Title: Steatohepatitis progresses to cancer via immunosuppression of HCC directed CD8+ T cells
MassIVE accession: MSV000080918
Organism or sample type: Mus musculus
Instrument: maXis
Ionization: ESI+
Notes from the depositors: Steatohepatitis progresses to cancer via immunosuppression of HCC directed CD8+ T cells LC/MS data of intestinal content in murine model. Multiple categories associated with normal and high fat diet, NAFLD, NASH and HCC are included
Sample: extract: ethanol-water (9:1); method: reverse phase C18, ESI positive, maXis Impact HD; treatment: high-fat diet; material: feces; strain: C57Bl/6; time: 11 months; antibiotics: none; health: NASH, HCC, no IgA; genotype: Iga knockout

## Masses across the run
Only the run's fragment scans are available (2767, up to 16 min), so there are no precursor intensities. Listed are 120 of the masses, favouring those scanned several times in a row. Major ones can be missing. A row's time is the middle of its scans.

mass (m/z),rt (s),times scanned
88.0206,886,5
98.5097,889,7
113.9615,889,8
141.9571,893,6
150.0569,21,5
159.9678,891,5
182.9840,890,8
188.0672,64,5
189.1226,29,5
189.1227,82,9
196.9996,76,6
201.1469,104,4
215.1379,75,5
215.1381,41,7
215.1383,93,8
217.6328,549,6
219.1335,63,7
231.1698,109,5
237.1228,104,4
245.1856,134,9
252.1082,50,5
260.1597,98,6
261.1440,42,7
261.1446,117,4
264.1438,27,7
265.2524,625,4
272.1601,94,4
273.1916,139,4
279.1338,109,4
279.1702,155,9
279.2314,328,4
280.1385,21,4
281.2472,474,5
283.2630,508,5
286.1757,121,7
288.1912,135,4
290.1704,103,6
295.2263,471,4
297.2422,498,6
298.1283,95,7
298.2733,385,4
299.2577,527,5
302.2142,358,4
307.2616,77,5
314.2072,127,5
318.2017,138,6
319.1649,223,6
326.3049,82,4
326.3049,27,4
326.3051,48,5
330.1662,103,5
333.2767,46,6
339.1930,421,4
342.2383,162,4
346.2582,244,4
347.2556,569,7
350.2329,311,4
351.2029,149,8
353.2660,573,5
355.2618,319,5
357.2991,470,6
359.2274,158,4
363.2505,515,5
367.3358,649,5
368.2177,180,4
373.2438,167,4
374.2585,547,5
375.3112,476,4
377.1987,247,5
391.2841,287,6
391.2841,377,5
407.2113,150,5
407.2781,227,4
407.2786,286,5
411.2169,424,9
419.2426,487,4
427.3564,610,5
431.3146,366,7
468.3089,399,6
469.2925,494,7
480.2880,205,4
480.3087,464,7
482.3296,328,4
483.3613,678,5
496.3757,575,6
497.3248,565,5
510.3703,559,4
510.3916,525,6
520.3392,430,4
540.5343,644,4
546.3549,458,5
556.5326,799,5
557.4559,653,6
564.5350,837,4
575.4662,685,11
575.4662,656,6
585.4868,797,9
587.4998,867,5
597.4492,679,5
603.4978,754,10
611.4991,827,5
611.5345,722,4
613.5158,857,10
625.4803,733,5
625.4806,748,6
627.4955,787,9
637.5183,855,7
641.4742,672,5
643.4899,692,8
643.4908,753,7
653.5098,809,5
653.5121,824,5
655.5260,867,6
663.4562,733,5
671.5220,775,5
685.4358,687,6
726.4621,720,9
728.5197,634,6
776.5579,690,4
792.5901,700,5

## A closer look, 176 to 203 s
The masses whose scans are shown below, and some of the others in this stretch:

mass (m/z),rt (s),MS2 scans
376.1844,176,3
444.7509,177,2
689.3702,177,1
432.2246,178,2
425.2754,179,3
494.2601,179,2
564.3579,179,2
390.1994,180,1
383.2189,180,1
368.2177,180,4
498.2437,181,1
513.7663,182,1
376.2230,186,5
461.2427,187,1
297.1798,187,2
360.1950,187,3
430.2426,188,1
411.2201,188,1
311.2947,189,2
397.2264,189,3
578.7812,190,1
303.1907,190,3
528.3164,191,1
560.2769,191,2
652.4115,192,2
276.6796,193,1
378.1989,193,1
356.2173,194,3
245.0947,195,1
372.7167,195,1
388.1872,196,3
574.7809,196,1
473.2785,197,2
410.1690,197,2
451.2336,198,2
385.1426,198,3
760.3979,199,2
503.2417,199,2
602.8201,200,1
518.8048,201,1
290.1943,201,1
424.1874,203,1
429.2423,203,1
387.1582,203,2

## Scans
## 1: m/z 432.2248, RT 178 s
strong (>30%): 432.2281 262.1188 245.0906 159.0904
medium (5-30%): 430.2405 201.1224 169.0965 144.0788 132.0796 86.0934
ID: By mass alone: 159.0904 C10H11N2+, 132.0796 C9H10N+.

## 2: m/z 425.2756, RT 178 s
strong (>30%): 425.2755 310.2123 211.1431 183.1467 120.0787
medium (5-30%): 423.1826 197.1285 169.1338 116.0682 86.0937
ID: Fragment formulas: 211.1431 C11H19N2O2+, 197.1285 C10H17N2O2+, 183.1467 C10H19N2O+. Likely formula C21H36N4O5 ([M+H]+, ion C21H37N4O5+). Estimated probability 0.96.
Possible structures for C21H36N4O5 [M+H]+ (probability): CC(C)CC(N)C(=O)N1CCCC1C(=O)NC(C(=O)N1CCCC1C(=O)O)C(C)C (in silico), p=0.07 | CCC(C)C(N)C(=O)N1CCCC1C(=O)NC(C(=O)N1CCCC1C(=O)O)C(C)C (in silico), p=0.05 | other, p=0.88

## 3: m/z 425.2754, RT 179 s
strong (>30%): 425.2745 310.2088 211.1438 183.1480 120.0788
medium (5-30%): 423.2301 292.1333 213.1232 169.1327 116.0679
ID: Likely formula C21H36N4O5 ([M+H]+, ion C21H37N4O5+). Estimated probability 0.95.
Possible structures for C21H36N4O5 [M+H]+ (probability): CC(C)CC(N)C(=O)N1CCCC1C(=O)NC(C(=O)N1CCCC1C(=O)O)C(C)C (in silico), p=0.07 | CCC(C)C(N)C(=O)N1CCCC1C(=O)NC(C(=O)N1CCCC1C(=O)O)C(C)C (in silico), p=0.05 | other, p=0.88

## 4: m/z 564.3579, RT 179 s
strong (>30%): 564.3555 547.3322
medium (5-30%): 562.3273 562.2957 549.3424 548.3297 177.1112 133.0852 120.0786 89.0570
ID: Assigned product ions: 547.3322 C24H51O13+, 177.1112 C8H17O4+, 133.0852 C6H13O3+. Likely dodecaethylene glycol, OCCOCCOCCOCCOCCOCCOCCOCCOCCOCCOCCOCCO (C24H50O13, [M+NH4]+).

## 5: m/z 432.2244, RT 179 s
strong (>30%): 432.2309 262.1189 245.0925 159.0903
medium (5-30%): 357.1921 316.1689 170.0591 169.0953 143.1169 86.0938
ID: Losses from the precursor: C2H5NO2 to 357.1921. Assigned ions: 357.1921 C19H25N4O3+, 170.0591 C11H8NO+, 169.0953 C8H13N2O2+, 159.0903 C10H11N2+, 143.1169 C7H15N2O+. Likely formula C21H29N5O5 ([M+H]+, ion C21H30N5O5+). Estimated probability 0.90.

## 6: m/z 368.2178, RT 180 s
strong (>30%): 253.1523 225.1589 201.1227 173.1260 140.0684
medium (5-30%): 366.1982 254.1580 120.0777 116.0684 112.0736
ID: Likely formula C18H29N3O5 ([M+H]+, ion C18H30N3O5+). Estimated probability 0.96. Class: Polypeptides.
Possible structures for C18H29N3O5 [M+H]+ (probability): CCC(C)C(NC(=O)C1CCCN1C(C)=O)C(=O)N1CCCC1C(=O)O (in silico), p=0.09 | CC(=O)N1CCCC1C(=O)NC(CC(C)C)C(=O)N1CCCC1C(=O)O (in silico), p=0.08 | other, p=0.83

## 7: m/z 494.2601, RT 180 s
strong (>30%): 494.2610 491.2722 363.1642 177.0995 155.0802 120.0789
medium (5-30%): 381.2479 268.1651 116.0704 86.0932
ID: Tentative composition C23H36N5O7+. A better scan would help confirm this. Estimated probability 0.77.

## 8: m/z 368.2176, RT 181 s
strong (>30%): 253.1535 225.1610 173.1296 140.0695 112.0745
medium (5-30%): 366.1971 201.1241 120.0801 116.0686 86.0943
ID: Likely formula C18H29N3O5 ([M+H]+, ion C18H30N3O5+). Estimated probability 0.95. Class: Polypeptides.
Possible structures for C18H29N3O5 [M+H]+ (probability): CCC(C)C(NC(=O)C1CCCN1C(C)=O)C(=O)N1CCCC1C(=O)O (in silico), p=0.09 | CC(=O)N1CCCC1C(=O)NC(CC(C)C)C(=O)N1CCCC1C(=O)O (in silico), p=0.08 | other, p=0.83

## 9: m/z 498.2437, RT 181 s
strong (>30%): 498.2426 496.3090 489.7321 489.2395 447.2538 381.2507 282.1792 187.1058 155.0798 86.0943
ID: Unknown.

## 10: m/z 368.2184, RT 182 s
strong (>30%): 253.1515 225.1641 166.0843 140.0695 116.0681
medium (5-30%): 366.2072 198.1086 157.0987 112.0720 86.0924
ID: Tentative composition C18H30N3O5+. Estimated probability 0.61.
Possible structures for C18H29N3O5 [M+H]+ (probability): CCC(C)C(NC(=O)C1CCCN1C(C)=O)C(=O)N1CCCC1C(=O)O (in silico), p=0.05 | CC(=O)N1CCCC1C(=O)NC(CC(C)C)C(=O)N1CCCC1C(=O)O (in silico), p=0.05 | other, p=0.90

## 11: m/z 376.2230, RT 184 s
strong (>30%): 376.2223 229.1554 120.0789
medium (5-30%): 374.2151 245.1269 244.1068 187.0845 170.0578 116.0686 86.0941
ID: Tentative composition C20H30N3O4+. Estimated probability 0.59.
Possible structures for C20H29N3O4 [M+H]+ (probability): Phe-Pro-Ile, CCC(C)C(NC(=O)C1CCCN1C(=O)C(N)Cc1ccccc1)C(=O)O, p=0.15 | CC(C)C(NC(=O)C1CCN(C(=O)C(N)Cc2ccccc2)CC1)C(=O)O, p=0.09 | Ile-Phe-Pro, CCC(C)C(N)C(=O)NC(Cc1ccccc1)C(=O)N1CCCC1C(=O)O, p=0.04 | other, p=0.72

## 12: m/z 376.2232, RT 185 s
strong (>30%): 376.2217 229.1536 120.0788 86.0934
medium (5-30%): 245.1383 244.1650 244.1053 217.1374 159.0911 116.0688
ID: Tentative composition C20H30N3O4+. Estimated probability 0.59.
Possible structures for C20H29N3O4 [M+H]+ (probability): CC(C)C(NC(=O)C1CCN(C(=O)C(N)Cc2ccccc2)CC1)C(=O)O, p=0.15 | Phe-Pro-Ile, CCC(C)C(NC(=O)C1CCCN1C(=O)C(N)Cc1ccccc1)C(=O)O, p=0.12 | Phe-Leu-Pro, CC(C)CC(NC(=O)C(N)Cc1ccccc1)C(=O)N1CCCC1C(=O)O, p=0.06 | Leu-Phe-Pro, CC(C)CC(N)C(=O)NC(Cc1ccccc1)C(=O)N1CCCC1C(=O)O, p=0.04 | other, p=0.63

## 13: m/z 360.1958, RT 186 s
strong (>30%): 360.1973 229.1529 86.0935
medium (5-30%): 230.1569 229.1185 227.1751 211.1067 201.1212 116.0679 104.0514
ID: Unknown.

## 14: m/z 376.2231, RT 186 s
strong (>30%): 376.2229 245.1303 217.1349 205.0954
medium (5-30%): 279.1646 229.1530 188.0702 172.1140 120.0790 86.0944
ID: Likely formula C20H29N3O4 ([M+H]+, ion C20H30N3O4+). A better scan would help confirm this. Estimated probability 0.74.
Possible structures for C20H29N3O4 [M+H]+ (probability): Ile-Phe-Pro, CCC(C)C(N)C(=O)NC(Cc1ccccc1)C(=O)N1CCCC1C(=O)O, p=0.10 | Leu-Phe-Pro, CC(C)CC(N)C(=O)NC(Cc1ccccc1)C(=O)N1CCCC1C(=O)O, p=0.10 | Phe-Leu-Pro, CC(C)CC(NC(=O)C(N)Cc1ccccc1)C(=O)N1CCCC1C(=O)O, p=0.07 | Phe-Ile-Pro, CCC(C)C(NC(=O)C(N)Cc1ccccc1)C(=O)N1CCCC1C(=O)O, p=0.06 | Phe-Pro-Ile, CCC(C)C(NC(=O)C1CCCN1C(=O)C(N)Cc1ccccc1)C(=O)O, p=0.05 | other, p=0.62

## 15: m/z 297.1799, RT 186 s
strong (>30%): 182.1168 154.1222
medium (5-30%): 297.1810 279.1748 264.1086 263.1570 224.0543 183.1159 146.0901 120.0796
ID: Likely formula C15H24N2O4 ([M+H]+, ion C15H25N2O4+). Estimated probability 0.95.

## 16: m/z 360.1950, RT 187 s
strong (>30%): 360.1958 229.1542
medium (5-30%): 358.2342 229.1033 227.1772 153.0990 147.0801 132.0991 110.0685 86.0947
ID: Tentative composition C16H30N3O4S+. Estimated probability 0.65.
Possible structures for C16H29N3O4S [M+H]+ (probability): Met-Pro-Ile, CCC(C)C(NC(=O)C1CCCN1C(=O)C(N)CCSC)C(=O)O, p=0.38 | Met-Pro-Leu, CSCCC(N)C(=O)N1CCCC1C(=O)NC(CC(C)C)C(=O)O, p=0.05 | other, p=0.57

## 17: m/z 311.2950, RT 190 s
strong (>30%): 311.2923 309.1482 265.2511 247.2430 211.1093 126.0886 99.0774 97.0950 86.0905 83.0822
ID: Losses from the precursor: C2H6O to 265.2511. Tentative composition C20H39O2+. Much of the strong signal is not assigned to this ion.

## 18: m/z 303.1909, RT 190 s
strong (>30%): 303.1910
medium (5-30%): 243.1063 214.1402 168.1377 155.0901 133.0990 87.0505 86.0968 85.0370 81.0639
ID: By mass alone: 86.0968 C5H12N+.

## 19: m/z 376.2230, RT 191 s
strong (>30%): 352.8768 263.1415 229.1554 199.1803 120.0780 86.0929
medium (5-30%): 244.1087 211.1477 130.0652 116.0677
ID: By mass alone: 130.0652 C9H8N+.

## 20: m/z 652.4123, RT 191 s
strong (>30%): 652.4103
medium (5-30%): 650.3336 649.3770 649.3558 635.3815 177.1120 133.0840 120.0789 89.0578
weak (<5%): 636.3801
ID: Losses from the precursor: NH3 to 635.3815. Peaks explained: 636.3801 C27H58NO15+, 635.3815 C28H59O15+, 177.1120 C8H17O4+, 133.0840 C6H13O3+. Composition C28H62NO15+; not identified further.

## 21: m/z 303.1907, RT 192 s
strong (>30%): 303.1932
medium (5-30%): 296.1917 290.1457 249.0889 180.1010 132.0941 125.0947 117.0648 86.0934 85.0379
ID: By mass alone: 85.0379 C3H5N2O+.

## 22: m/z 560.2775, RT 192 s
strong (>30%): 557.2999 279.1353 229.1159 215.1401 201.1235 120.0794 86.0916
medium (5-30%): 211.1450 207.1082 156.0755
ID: Not annotated.

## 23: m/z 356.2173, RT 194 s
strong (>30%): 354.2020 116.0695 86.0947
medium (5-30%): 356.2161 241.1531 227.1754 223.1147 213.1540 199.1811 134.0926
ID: Losses from the precursor: C5H7NO3 to 227.1754. Likely formula C17H29N3O5 ([M+H]+, ion C17H30N3O5+). A better scan would help confirm this. Estimated probability 0.71.
Possible structures for C17H29N3O5 [M+H]+ (probability): CCCNC1OC1C(=O)NC(C(=O)N1CCCC1C(=O)O)C(C)CC, p=0.10 | CCCNC(=O)C1OC1NC(C(=O)N1CCCC1C(=O)O)C(C)CC, p=0.03 | other, p=0.87

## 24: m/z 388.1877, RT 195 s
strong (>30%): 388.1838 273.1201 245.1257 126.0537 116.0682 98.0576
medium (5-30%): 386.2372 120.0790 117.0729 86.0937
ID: Likely formula C20H25N3O5 ([M+H]+, ion C20H26N3O5+). A better scan would help confirm this. Estimated probability 0.93.
Possible structures for C20H25N3O5 [M+H]+ (probability): O=CN1CCCC1C(=O)NC(Cc1ccccc1)C(=O)N1CCCC1C(=O)O (in silico), p=0.18 | other, p=0.82

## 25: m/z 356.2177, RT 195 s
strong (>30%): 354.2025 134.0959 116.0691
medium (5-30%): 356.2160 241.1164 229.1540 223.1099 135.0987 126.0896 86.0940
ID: Tentative composition C17H30N3O5+. A better scan would help confirm this. Estimated probability 0.79.

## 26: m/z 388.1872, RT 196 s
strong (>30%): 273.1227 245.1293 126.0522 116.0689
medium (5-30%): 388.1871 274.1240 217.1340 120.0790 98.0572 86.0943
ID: Likely formula C20H25N3O5 ([M+H]+, ion C20H26N3O5+). Estimated probability 0.94. Class: Carboxylic acids and derivatives.
Possible structures for C20H25N3O5 [M+H]+ (probability): O=CN1CCCC1C(=O)NC(Cc1ccccc1)C(=O)N1CCCC1C(=O)O (in silico), p=0.20 | other, p=0.80

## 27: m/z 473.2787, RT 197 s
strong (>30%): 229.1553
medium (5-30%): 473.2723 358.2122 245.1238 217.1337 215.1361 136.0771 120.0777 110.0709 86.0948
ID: Tentative composition C25H37N4O5+. A better scan would help confirm this. Estimated probability 0.73.
Possible structures for C25H36N4O5 [M+H]+ (probability): CCC(C)C(NC(=O)C1CCCN1C(=O)C(Cc1ccccc1)NC(=O)C1CCCN1)C(=O)O (in silico), p=0.12 | other, p=0.88

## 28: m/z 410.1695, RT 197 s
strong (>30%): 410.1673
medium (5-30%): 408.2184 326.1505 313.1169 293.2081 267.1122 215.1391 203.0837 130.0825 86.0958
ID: Appears at about the same time as scan 24, and together they fit one molecule, C20H25N3O5, as [M+H]+ there and [M+Na]+ here. The ion is then C20H25N3NaO5+.

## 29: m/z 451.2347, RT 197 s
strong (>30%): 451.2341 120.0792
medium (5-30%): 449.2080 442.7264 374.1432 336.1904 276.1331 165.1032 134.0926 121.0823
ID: Ranked ion formulas (unconfirmed): C23H36N2O5P+, score 0.13.

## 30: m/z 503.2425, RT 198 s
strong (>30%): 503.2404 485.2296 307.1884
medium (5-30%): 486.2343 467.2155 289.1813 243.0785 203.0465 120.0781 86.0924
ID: Losses from the precursor: H2O to 485.2296. Tentative composition C26H40NaO6S+. This ion alone may not settle the call. Estimated probability 0.89.

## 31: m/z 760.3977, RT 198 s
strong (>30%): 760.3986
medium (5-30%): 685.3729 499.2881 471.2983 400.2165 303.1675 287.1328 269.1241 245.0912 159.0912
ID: Unknown.

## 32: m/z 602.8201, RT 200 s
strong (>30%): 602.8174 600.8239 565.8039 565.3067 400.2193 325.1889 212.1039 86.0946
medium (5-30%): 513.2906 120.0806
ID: By mass alone: 120.0806 C8H10N+.

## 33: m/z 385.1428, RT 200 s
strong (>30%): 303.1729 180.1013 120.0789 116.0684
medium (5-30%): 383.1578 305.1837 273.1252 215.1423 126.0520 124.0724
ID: Losses from the precursor: SO3 to 305.1837. Ranked ion formulas (unconfirmed): C20H22ClN4O2+, score 0.23.

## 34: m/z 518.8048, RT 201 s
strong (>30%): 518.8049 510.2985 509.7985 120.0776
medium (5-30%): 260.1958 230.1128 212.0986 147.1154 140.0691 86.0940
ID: By mass alone: 147.1154 C11H15+.

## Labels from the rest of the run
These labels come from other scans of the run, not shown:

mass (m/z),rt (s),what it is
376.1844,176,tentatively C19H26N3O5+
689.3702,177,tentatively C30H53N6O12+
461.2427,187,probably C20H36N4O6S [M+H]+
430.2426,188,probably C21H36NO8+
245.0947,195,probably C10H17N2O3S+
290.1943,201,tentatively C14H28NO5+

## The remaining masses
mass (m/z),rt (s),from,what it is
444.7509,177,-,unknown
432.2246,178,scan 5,probably C21H29N5O5 [M+H]+
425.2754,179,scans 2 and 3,probably C21H36N4O5 [M+H]+
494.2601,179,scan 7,tentatively C23H36N5O7+
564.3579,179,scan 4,"likely dodecaethylene glycol, C24H50O13 [M+NH4]+, usually a lab contaminant"
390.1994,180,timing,probably [M+Na]+ of the molecule that gives 368.2177 (C18H29N3O5)
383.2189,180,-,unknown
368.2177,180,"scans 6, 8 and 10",probably C18H29N3O5 [M+H]+
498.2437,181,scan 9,unknown
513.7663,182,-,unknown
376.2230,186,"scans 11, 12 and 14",probably C20H29N3O4 [M+H]+
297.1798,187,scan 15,probably C15H24N2O4 [M+H]+
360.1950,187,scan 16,tentatively C16H30N3O4S+
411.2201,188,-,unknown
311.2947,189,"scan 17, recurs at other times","tentatively C20H39O2+ (the spectrum may be mixed) (perhaps background, or a peak's tail)"
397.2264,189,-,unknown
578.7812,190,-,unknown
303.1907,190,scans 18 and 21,unknown
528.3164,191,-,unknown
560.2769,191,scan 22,unknown
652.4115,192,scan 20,probably C28H62NO15+
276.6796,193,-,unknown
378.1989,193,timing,probably [M+Na]+ of the molecule that gives 356.2173 (C17H29N3O5)
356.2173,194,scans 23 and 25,probably C17H29N3O5 [M+H]+
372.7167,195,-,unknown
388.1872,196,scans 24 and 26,probably C20H25N3O5 [M+H]+
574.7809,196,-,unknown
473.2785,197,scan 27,tentatively C25H37N4O5+
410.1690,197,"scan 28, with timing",probably [M+Na]+ of the molecule that gives 388.1872 (C20H25N3O5)
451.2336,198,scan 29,unknown
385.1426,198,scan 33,unknown
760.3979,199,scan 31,unknown
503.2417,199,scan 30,tentatively C26H40NaO6S+
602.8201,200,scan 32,unknown
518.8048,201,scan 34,unknown
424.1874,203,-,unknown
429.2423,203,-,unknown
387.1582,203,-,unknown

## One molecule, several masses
- At 180 s, 2 masses probably come from one molecule, C18H29N3O5: 368.2177 [M+H]+ and 390.1994 [M+Na]+.
- At 194 s, 2 masses probably come from one molecule, C17H29N3O5: 356.2173 [M+H]+ and 378.1989 [M+Na]+.
- At 196 s, 2 masses probably come from one molecule, C20H25N3O5: 388.1872 [M+H]+ and 410.1690 [M+Na]+.